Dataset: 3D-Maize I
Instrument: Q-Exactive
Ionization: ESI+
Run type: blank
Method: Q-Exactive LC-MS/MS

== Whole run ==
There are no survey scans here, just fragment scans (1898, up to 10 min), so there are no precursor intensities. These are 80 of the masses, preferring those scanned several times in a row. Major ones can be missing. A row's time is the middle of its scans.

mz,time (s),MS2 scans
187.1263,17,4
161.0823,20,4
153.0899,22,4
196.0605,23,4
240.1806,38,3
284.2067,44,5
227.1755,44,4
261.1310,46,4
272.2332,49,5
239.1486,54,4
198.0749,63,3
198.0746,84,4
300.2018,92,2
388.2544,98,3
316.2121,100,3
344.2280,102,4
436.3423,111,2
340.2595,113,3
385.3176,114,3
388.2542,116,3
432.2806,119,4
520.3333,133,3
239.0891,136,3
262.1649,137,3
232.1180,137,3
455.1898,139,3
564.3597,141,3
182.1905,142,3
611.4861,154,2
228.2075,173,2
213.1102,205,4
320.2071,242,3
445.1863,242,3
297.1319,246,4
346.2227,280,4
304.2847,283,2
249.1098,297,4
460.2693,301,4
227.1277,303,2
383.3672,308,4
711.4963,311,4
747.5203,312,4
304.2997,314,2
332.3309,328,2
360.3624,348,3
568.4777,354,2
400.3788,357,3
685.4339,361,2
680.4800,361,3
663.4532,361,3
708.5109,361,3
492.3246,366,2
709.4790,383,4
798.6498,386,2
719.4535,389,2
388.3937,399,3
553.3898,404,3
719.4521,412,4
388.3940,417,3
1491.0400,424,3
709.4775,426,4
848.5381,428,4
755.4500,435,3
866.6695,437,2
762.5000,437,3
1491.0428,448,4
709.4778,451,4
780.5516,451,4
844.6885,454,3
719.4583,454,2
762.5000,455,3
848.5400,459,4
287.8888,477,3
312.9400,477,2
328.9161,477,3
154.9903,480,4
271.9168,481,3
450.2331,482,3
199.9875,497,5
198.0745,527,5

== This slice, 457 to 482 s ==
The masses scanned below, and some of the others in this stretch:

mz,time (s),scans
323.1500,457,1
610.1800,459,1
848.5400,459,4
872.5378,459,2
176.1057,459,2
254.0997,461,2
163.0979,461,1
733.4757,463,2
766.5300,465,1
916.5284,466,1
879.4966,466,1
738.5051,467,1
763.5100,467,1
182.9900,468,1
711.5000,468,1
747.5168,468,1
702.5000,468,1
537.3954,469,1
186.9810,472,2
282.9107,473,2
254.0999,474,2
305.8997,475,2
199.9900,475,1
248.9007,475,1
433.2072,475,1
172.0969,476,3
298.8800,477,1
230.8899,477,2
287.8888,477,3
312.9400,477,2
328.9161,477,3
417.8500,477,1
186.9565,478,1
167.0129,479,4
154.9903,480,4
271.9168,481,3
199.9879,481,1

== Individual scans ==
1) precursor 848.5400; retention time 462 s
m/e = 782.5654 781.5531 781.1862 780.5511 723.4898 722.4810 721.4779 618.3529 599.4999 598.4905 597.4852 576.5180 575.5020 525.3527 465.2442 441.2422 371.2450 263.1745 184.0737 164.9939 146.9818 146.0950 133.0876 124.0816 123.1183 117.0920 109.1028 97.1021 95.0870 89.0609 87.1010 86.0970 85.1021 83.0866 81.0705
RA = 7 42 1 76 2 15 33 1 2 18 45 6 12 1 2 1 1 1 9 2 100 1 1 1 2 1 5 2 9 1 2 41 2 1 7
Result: Ion formula probably C45H80NNaO10P+. This ion alone may not settle the call. (p = 0.84).
Fragment ions:
721.4779 = C39H71NaO8P+
576.5180 = C40H66NO+
146.9818 = C2H5NaO4P+
95.0870 = C7H11+
86.0970 = C5H12N+
81.0705 = C6H9+

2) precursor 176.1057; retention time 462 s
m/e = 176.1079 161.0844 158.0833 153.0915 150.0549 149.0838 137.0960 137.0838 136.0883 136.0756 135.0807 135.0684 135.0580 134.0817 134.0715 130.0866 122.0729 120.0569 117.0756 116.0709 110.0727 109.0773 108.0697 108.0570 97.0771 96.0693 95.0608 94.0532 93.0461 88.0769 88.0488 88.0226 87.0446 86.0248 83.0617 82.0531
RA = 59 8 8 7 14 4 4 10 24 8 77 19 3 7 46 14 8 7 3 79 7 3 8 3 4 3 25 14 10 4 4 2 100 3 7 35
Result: Ion formula probably C11H14NO+. Much of the strong signal is not assigned to this ion.

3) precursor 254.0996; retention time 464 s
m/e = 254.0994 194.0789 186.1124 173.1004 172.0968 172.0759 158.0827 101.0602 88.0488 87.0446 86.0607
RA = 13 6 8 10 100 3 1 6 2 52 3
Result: Tentatively 2-[acetyl(2-acetyloxyethyl)amino]ethyl acetate, CC(=O)OCCN(CCOC(C)=O)C(C)=O (C10H17NO5, [M+Na]+). (p = 0.65). Class: Carboxylic acids and derivatives.
Fragment ions:
254.0994 = C10H17NNaO5+ precursor
194.0789 = C8H13NNaO3+ loss of C2H4O2
186.1124 = C9H16NO3+ loss of CHNaO2
172.0968 = C8H14NO3+ loss of C2H3NaO2
101.0602 = C5H9O2+
87.0446 = C4H7O2+
Candidates for C10H17NO5 [M+Na]+, with the chance of each:
2-[acetyl(2-acetyloxyethyl)amino]ethyl acetate, CC(=O)OCCN(CCOC(C)=O)C(C)=O, p=0.65
not listed, p=0.35

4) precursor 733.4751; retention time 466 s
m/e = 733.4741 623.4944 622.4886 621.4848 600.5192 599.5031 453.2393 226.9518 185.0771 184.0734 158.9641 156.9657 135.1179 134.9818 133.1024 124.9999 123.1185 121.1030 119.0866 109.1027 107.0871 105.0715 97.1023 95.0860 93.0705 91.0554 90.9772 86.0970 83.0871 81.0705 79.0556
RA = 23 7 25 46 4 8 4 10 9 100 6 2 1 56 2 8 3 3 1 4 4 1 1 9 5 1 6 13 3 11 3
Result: Low-mass fragments fit 95.0860 C7H11+, 86.0970 C5H12N+, 81.0705 C6H9+. No formula scored well. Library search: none.

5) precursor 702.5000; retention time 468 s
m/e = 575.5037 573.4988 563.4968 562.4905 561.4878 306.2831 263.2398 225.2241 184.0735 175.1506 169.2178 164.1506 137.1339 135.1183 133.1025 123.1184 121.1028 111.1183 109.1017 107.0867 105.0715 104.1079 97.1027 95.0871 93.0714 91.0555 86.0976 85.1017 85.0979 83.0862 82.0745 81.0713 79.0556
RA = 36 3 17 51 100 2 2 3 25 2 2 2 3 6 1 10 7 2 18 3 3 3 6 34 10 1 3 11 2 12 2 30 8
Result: Low-mass fragments fit 135.1183 C10H15+, 123.1184 C9H15+, 109.1017 C8H13+, 97.1027 C7H13+, 85.1017 C6H13+, 83.0862 C6H11+, 81.0713 C6H9+, 79.0556 C6H7+. No formula scored well. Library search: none.

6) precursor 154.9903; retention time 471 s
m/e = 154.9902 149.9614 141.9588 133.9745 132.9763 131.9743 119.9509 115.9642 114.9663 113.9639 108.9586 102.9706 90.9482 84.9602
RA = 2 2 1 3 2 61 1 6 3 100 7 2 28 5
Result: Likely inorganic or metal-containing ion. (p = 0.80)

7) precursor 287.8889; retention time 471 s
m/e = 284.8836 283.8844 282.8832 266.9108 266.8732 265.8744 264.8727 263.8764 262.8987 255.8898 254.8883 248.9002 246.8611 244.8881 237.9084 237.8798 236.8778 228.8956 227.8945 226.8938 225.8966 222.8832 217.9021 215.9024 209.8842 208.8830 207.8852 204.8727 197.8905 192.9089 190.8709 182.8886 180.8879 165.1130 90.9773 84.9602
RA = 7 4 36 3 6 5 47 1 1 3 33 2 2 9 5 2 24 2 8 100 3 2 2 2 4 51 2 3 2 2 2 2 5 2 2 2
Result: Likely inorganic or metal-containing ion. (p = 0.80)

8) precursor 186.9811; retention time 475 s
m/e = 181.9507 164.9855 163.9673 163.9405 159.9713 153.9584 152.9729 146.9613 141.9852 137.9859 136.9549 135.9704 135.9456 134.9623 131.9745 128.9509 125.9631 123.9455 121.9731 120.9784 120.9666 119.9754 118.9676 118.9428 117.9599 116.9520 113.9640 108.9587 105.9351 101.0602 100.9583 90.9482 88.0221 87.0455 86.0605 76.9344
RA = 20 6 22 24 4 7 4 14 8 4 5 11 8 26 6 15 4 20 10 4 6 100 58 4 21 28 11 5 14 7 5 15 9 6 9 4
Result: Likely inorganic or metal-containing ion. (p = 0.80)

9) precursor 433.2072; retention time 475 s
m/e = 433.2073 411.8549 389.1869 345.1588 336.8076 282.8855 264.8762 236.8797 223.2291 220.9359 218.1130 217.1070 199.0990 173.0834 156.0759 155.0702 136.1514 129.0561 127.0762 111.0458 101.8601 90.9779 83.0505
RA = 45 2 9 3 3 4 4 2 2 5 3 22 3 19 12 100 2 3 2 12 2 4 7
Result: Tentatively Lactone G (AA-DEG), O=C1CCCCC(=O)OCCOCCO1 (C10H16O5, [2M+H]+). This ion alone may not settle the call. (p = 0.57).
Fragment ions:
433.2073 = C20H33O10+ precursor
217.1070 = C10H17O5+
155.0702 = C8H11O3+
83.0505 = C5H7O+

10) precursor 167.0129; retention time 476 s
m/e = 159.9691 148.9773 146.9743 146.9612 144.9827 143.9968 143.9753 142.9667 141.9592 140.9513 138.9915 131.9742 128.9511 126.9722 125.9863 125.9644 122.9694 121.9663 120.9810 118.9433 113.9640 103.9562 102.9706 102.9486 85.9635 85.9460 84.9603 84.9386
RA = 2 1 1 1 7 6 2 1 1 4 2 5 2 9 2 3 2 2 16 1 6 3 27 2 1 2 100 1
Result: Likely inorganic or metal-containing ion. (p = 0.80)

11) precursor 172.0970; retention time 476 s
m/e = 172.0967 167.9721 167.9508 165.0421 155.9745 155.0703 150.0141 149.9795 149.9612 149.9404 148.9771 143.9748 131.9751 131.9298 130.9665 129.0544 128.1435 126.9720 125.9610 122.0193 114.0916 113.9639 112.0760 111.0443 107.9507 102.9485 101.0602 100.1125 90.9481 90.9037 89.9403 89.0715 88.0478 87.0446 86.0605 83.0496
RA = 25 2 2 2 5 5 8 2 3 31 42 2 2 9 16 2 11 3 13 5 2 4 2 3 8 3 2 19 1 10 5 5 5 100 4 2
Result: Ion C8H14NO3+, likely [M+H]+ of C8H13NO3; structure open.

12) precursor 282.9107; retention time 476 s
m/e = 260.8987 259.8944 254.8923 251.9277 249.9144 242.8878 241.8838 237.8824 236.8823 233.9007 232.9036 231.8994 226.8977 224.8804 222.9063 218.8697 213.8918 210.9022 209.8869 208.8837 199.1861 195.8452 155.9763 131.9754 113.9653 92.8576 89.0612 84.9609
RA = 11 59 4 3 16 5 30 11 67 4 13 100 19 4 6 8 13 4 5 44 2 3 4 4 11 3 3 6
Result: Likely inorganic or metal-containing ion. (p = 0.80)

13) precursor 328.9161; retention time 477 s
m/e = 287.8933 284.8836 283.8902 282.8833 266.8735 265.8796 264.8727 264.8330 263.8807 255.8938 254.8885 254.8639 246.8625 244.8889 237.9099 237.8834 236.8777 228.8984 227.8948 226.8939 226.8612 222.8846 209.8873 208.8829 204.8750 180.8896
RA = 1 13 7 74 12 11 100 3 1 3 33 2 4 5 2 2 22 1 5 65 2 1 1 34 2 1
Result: Likely inorganic or metal-containing ion. (p = 0.80)

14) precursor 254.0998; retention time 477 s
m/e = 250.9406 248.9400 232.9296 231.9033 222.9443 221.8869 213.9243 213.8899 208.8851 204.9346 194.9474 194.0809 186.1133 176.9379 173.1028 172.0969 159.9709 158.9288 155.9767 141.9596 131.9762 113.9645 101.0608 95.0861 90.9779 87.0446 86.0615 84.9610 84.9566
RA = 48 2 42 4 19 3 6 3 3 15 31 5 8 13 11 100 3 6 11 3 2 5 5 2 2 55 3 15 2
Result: Tentatively 2-[acetyl(2-acetyloxyethyl)amino]ethyl acetate, CC(=O)OCCN(CCOC(C)=O)C(C)=O (C10H17NO5, [M+Na]+). Much of the strong signal is not assigned to this ion.

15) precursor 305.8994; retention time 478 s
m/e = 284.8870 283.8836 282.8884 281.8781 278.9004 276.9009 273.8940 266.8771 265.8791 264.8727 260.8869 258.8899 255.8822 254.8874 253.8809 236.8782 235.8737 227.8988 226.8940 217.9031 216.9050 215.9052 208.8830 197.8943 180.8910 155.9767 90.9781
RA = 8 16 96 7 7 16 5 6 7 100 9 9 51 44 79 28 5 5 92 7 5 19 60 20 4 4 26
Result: Likely inorganic or metal-containing ion. (p = 0.80)

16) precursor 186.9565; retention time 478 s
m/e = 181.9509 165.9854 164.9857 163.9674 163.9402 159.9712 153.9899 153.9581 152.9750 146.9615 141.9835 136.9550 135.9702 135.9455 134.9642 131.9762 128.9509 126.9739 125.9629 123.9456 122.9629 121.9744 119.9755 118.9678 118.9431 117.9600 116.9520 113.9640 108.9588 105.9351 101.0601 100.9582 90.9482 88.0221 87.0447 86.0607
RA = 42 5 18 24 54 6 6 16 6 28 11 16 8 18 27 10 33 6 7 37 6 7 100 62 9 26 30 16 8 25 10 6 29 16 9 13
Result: Likely inorganic or metal-containing ion. (p = 0.80)

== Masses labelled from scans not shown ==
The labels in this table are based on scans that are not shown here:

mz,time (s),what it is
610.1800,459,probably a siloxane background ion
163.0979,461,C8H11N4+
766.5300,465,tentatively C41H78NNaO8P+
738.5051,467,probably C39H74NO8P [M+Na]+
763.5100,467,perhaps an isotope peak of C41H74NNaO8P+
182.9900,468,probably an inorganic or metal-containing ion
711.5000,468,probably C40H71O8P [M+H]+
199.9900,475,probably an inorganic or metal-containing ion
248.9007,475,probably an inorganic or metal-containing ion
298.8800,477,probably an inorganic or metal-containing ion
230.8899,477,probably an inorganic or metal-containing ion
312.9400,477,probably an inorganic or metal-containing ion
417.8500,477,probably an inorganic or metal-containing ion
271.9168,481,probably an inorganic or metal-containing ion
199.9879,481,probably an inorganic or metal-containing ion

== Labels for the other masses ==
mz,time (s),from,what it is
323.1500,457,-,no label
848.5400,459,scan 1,tentatively C45H80NNaO10P+
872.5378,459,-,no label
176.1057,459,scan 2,tentatively C11H14NO+ (the spectrum may be mixed)
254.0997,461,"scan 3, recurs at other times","tentatively 2-[acetyl(2-acetyloxyethyl)amino]ethyl acetate, C10H17NO5 [M+Na]+, usually a lab contaminant (perhaps background, or a peak's tail)"
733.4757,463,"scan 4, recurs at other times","no label (perhaps background, or a peak's tail)"
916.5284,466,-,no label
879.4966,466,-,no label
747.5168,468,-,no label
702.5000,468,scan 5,no label
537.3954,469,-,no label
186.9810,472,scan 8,probably an inorganic or metal-containing ion
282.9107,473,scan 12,probably an inorganic or metal-containing ion
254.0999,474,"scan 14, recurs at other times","tentatively 2-[acetyl(2-acetyloxyethyl)amino]ethyl acetate, C10H17NO5 [M+Na]+ (the spectrum may be mixed), usually a lab contaminant (perhaps background, or a peak's tail)"
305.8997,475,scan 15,probably an inorganic or metal-containing ion
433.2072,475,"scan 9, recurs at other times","tentatively Lactone G (AA-DEG), C10H16O5 [2M+H]+, usually a lab contaminant (perhaps background, or a peak's tail)"
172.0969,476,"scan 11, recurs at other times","probably C8H13NO3 [M+H]+ (perhaps background, or a peak's tail)"
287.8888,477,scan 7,probably an inorganic or metal-containing ion
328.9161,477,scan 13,probably an inorganic or metal-containing ion
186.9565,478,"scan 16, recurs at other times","probably an inorganic or metal-containing ion (perhaps background, or a peak's tail)"
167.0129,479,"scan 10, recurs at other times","probably an inorganic or metal-containing ion (perhaps background, or a peak's tail)"
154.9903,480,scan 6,probably an inorganic or metal-containing ion